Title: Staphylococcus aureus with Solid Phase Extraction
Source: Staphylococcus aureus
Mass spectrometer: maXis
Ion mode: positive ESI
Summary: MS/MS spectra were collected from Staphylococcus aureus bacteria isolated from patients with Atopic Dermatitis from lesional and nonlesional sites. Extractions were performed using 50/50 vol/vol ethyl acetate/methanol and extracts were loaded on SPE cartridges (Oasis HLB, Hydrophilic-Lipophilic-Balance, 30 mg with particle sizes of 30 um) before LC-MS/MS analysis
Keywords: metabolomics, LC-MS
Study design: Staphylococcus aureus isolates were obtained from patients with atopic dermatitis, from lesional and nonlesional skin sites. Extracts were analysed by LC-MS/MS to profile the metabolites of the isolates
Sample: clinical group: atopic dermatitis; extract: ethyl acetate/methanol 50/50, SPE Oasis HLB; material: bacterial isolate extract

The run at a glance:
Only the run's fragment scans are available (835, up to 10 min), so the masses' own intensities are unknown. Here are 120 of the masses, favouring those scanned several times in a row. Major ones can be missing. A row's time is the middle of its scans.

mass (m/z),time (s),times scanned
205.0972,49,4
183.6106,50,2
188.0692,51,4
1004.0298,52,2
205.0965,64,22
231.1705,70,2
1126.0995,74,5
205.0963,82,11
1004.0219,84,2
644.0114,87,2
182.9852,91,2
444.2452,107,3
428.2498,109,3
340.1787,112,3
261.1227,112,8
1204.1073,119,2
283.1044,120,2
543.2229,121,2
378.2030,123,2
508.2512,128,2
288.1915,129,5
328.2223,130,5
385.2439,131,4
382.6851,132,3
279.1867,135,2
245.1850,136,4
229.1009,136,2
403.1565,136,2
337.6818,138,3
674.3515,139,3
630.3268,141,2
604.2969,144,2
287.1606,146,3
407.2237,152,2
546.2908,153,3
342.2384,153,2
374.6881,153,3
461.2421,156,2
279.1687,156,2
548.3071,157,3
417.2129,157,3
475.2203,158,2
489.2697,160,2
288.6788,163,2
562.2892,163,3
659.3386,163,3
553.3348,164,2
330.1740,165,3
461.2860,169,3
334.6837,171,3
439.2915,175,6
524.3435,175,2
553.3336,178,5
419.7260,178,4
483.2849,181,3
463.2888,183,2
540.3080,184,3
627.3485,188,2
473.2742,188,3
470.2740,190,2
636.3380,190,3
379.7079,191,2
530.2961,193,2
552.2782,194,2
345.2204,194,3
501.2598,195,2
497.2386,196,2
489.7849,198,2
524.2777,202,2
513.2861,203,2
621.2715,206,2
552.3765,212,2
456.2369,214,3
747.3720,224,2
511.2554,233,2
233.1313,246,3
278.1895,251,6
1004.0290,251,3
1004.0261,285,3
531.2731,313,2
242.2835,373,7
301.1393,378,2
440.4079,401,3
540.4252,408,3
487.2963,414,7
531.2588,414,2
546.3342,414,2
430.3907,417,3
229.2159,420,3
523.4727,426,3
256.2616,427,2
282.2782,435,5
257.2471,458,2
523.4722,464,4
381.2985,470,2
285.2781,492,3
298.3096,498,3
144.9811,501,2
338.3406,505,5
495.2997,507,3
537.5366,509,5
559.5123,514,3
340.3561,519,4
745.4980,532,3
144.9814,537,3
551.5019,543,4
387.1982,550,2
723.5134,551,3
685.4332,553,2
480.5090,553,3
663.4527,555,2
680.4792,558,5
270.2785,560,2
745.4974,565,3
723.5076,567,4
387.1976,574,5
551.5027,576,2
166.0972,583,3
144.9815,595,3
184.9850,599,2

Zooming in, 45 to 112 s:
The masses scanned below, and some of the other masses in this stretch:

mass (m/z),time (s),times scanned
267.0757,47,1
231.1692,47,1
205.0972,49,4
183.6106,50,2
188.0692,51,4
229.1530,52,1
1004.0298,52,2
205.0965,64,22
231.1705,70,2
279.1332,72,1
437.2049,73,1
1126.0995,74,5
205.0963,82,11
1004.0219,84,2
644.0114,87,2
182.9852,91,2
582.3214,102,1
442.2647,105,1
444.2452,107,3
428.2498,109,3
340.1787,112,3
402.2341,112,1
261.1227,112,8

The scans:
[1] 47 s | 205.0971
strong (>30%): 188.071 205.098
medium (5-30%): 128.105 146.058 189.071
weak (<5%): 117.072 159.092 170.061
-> Ion formula C11H13N2O2+; adduct and structure open. Likely class: Indoles and derivatives.
Fragment ions:
  205.098 precursor
  188.071 C11H10NO2+
  170.061 C11H8NO+
  146.058 C9H8NO+

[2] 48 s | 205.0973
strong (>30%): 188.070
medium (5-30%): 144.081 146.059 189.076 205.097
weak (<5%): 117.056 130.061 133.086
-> Ion formula C11H13N2O2+; adduct and structure open. Likely class: Indoles and derivatives.
Fragment ions:
  205.097 precursor
  188.070 C11H10NO2+
  146.059 C9H8NO+
  144.081 C10H10N+

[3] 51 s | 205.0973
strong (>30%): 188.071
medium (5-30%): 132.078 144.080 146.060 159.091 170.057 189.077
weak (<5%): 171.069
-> [M+H]+ of Tryptophan (C11H12N2O2); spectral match. NC(Cc1c[nH]c2ccccc12)C(=O)O Could also be O=C(O)CNCc1c[nH]c2ccccc12. Compound class: Organoheterocyclic compounds > Indoles and derivatives.
Fragment ions:
  188.071 C11H10NO2+
  159.091 C10H11N2+
  146.060 C9H8NO+
  144.080 C10H10N+

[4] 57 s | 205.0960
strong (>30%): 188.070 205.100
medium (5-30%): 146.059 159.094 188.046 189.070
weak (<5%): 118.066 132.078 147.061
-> [M+H]+, C11H12N2O2, NC(Cc1c[nH]c2ccccc12)C(=O)O, Tryptophan [level 2]. Compound class: Indoles and derivatives.
Fragment ions:
  188.070 C11H10NO2+
  146.059 C9H8NO+
  118.066 C8H8N+ from *c1c[nH]c2ccccc12

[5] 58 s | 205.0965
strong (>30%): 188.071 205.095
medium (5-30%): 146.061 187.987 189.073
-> C11H12N2O2, seen as [M+H]+; assigned to Tryptophan, NC(Cc1c[nH]c2ccccc12)C(=O)O. Likely class: Indoles and derivatives.
Fragment ions:
  205.095 precursor
  188.071 C11H10NO2+
Candidates for C11H12N2O2 [M+H]+, with the chance of each:
  Tryptophan, NC(Cc1c[nH]c2ccccc12)C(=O)O, p=96%
  not listed, p=4%

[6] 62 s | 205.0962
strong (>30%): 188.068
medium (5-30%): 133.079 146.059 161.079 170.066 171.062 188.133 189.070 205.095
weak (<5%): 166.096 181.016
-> C11H12N2O2, seen as [M+H]+; assigned to Tryptophan, NC(Cc1c[nH]c2ccccc12)C(=O)O. Likely class: Indoles and derivatives.
Fragment ions:
  205.095 precursor
  188.068 C11H10NO2+
  146.059 C9H8NO+
Candidates for C11H12N2O2 [M+H]+, with the chance of each:
  Tryptophan, NC(Cc1c[nH]c2ccccc12)C(=O)O, p=93%
  not listed, p=7%

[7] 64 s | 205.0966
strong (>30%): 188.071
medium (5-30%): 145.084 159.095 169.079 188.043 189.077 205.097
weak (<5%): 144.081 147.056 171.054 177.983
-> Ion formula C11H13N2O2+; adduct and structure open. Likely class: Indoles and derivatives.
Fragment ions:
  205.097 precursor
  188.071 C11H10NO2+
  147.056 C8H7N2O+
  144.081 C10H10N+

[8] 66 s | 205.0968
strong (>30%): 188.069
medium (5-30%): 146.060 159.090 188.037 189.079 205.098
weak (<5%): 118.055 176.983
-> Ion formula C11H13N2O2+; adduct and structure open. Likely class: Indoles and derivatives.
Fragment ions:
  205.098 precursor
  188.069 C11H10NO2+
  159.090 C10H11N2+
  146.060 C9H8NO+

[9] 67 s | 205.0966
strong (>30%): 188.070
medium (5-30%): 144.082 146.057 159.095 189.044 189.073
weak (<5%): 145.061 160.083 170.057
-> Putatively Tryptophan (C11H12N2O2, [M+H]+): NC(Cc1c[nH]c2ccccc12)C(=O)O The isomer O=C(O)CNCc1c[nH]c2ccccc12 fits about as well. (Organoheterocyclic compounds / Indoles and derivatives).
Fragment ions:
  188.070 C11H10NO2+
  170.057 C11H8NO+

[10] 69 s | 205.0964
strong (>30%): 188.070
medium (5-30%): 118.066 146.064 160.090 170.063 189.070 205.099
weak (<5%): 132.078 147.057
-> Level 2: Tryptophan | C11H12N2O2 | [M+H]+ | NC(Cc1c[nH]c2ccccc12)C(=O)O Alternative with the same formula: O=C(O)CNCc1c[nH]c2ccccc12. (Organoheterocyclic compounds / Indoles and derivatives).
Fragment ions:
  188.070 C11H10NO2+
  118.066 C8H8N+

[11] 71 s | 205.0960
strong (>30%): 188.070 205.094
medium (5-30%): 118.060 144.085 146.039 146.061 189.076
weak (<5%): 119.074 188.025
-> Ion formula C11H13N2O2+; adduct and structure open. Likely class: Indoles and derivatives.
Fragment ions:
  188.070 C11H10NO2+
  146.061 C9H8NO+

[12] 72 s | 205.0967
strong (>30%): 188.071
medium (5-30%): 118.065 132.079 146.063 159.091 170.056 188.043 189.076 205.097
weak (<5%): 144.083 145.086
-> Tryptophan, C11H12N2O2, [M+H]+, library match (level 2). SMILES NC(Cc1c[nH]c2ccccc12)C(=O)O The spectrum does not separate it from O=C(O)CNCc1c[nH]c2ccccc12. (Organoheterocyclic compounds / Indoles and derivatives).
Fragment ions:
  205.097 precursor
  188.071 C11H10NO2+
  159.091 C10H11N2+
  132.079 C9H10N+
  118.065 C8H8N+

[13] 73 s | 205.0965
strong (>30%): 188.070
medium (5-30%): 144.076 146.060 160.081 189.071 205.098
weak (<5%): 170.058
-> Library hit: Tryptophan; C11H12N2O2; [M+H]+; NC(Cc1c[nH]c2ccccc12)C(=O)O. The isomer O=C(O)CNCc1c[nH]c2ccccc12 fits about as well. Belongs to Organoheterocyclic compounds / Indoles and derivatives.
Fragment ions:
  205.098 precursor
  188.070 C11H10NO2+
  170.058 C11H8NO+
  146.060 C9H8NO+

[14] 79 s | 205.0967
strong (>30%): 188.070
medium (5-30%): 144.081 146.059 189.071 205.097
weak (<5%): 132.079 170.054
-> Ion formula C11H13N2O2+; adduct and structure open. Likely class: Indoles and derivatives.
Fragment ions:
  205.097 precursor
  188.070 C11H10NO2+
  146.059 C9H8NO+
  144.081 C10H10N+

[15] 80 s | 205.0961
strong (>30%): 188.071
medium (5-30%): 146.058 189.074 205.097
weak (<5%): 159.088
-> Ion formula C11H13N2O2+; adduct and structure open. Likely class: Indoles and derivatives.
Fragment ions:
  205.097 precursor
  188.071 C11H10NO2+
  146.058 C9H8NO+

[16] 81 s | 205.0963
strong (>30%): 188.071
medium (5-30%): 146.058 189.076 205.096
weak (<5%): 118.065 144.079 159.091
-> Ion formula C11H13N2O2+; adduct and structure open. Likely class: Indoles and derivatives.
Fragment ions:
  205.096 precursor
  188.071 C11H10NO2+
  159.091 C10H11N2+
  146.058 C9H8NO+

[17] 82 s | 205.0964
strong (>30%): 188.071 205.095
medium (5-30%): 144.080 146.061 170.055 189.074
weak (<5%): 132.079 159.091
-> Ion formula C11H13N2O2+; adduct and structure open. Likely class: Indoles and derivatives.
Fragment ions:
  205.095 precursor
  188.071 C11H10NO2+
  159.091 C10H11N2+
  146.061 C9H8NO+
  144.080 C10H10N+

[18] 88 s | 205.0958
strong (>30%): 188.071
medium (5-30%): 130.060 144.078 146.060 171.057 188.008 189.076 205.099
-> C11H12N2O2, seen as [M+H]+; assigned to Tryptophan, NC(Cc1c[nH]c2ccccc12)C(=O)O. Likely class: Indoles and derivatives.
Fragment ions:
  188.071 C11H10NO2+
  146.060 C9H8NO+
Candidates for C11H12N2O2 [M+H]+, with the chance of each:
  Tryptophan, NC(Cc1c[nH]c2ccccc12)C(=O)O, p=90%
  not listed, p=10%

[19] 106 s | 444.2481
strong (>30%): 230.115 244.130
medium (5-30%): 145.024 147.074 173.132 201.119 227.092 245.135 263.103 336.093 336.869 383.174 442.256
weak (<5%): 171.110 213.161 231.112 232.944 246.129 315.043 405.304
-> Likely formula C19H33N5O7 ([M+H]+, ion C19H34N5O7+).
Fragment ions:
  231.112 C13H15N2O2+
  173.132 C13H17+
  145.024 C4H5N2O4+
Candidates for C19H33N5O7 [M+H]+, with the chance of each:
  CCC(C)C(NC(=O)C(N)CO)C(=O)N1CCCC1C(=O)NC(CCC(N)=O)C(=O)O (in silico), p=9%
  CC(C)CC(NC(=O)C(N)CO)C(=O)N1CCCC1C(=O)NC(CCC(N)=O)C(=O)O (in silico), p=6%
  not listed, p=85%

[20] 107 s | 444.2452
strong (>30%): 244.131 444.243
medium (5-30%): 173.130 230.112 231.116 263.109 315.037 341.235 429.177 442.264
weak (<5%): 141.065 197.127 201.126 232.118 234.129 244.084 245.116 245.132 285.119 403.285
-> Likely formula C19H33N5O7 ([M+H]+, ion C19H34N5O7+).
Fragment ions:
  444.243 precursor
  263.109 C11H19O7+
  234.129 C17H16N+
  230.112 C9H16N3O4+
  197.127 C10H17N2O2+
  173.130 C8H17N2O2+
Candidates for C19H33N5O7 [M+H]+, with the chance of each:
  CCC(C)C(NC(=O)C(N)CO)C(=O)N1CCCC1C(=O)NC(CCC(N)=O)C(=O)O (in silico), p=9%
  CC(C)CC(NC(=O)C(N)CO)C(=O)N1CCCC1C(=O)NC(CCC(N)=O)C(=O)O (in silico), p=6%
  not listed, p=85%

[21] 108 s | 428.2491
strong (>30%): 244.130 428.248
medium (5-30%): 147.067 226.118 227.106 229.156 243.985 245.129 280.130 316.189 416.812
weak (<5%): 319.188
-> Likely formula C19H33N5O6 ([M+H]+, ion C19H34N5O6+). Likely class: Polypeptides.
Fragment ions:
  428.248 precursor
  244.130 C10H18N3O4+
  227.106 C15H15O2+
  226.118 C10H16N3O3+
Candidates for C19H33N5O6 [M+H]+, with the chance of each:
  CCC(C)C(NC(=O)C(C)N)C(=O)N1CCCC1C(=O)NC(CCC(N)=O)C(=O)O (in silico), p=14%
  CC(C)CC(NC(=O)C(C)N)C(=O)N1CCCC1C(=O)NC(CCC(N)=O)C(=O)O (in silico), p=9%
  not listed, p=77%

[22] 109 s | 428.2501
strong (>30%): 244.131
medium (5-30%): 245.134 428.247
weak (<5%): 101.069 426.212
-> Likely formula C19H33N5O6 ([M+H]+, ion C19H34N5O6+). Likely class: Polypeptides.
Candidates for C19H33N5O6 [M+H]+, with the chance of each:
  CCC(C)C(NC(=O)C(C)N)C(=O)N1CCCC1C(=O)NC(CCC(N)=O)C(=O)O (in silico), p=14%
  CC(C)CC(NC(=O)C(C)N)C(=O)N1CCCC1C(=O)NC(CCC(N)=O)C(=O)O (in silico), p=9%
  not listed, p=77%

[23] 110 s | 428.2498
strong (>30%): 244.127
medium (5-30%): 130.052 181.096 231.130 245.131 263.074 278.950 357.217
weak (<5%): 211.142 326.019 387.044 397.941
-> Likely formula C19H33N5O6 ([M+H]+, ion C19H34N5O6+). Likely class: Polypeptides.
Fragment ions:
  244.127 C10H18N3O4+
  181.096 C9H13N2O2+
Candidates for C19H33N5O6 [M+H]+, with the chance of each:
  CCC(C)C(NC(=O)C(C)N)C(=O)N1CCCC1C(=O)NC(CCC(N)=O)C(=O)O (in silico), p=14%
  CC(C)CC(NC(=O)C(C)N)C(=O)N1CCCC1C(=O)NC(CCC(N)=O)C(=O)O (in silico), p=9%
  not listed, p=77%

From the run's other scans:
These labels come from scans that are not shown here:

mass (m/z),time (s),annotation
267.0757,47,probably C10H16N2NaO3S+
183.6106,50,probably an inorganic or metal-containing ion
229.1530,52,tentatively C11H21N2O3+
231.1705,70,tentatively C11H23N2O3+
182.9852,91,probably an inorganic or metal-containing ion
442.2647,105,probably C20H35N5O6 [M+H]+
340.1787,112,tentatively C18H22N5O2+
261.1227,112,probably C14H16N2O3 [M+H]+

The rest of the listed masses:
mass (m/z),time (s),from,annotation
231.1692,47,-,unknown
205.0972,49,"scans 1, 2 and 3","putatively Tryptophan or an isomer, C11H12N2O2 [M+H]+"
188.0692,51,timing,probably [M+H-NH3]+ of the molecule that gives 205.0972 (putatively Tryptophan or an isomer)
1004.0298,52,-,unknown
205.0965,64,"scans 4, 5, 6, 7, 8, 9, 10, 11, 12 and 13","putatively Tryptophan, C11H12N2O2 [M+H]+"
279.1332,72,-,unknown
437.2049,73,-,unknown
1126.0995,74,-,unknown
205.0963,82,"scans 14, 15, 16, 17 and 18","Tryptophan, C11H12N2O2 [M+H]+"
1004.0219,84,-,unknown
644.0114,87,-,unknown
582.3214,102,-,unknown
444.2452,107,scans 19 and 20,probably C19H33N5O7 [M+H]+
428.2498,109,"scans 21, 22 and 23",probably C19H33N5O6 [M+H]+
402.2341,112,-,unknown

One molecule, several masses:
- At 49 s, 2 masses probably come from one molecule, putatively Tryptophan or an isomer (C11H12N2O2): 205.0972 [M+H]+ and 188.0692 [M+H-NH3]+.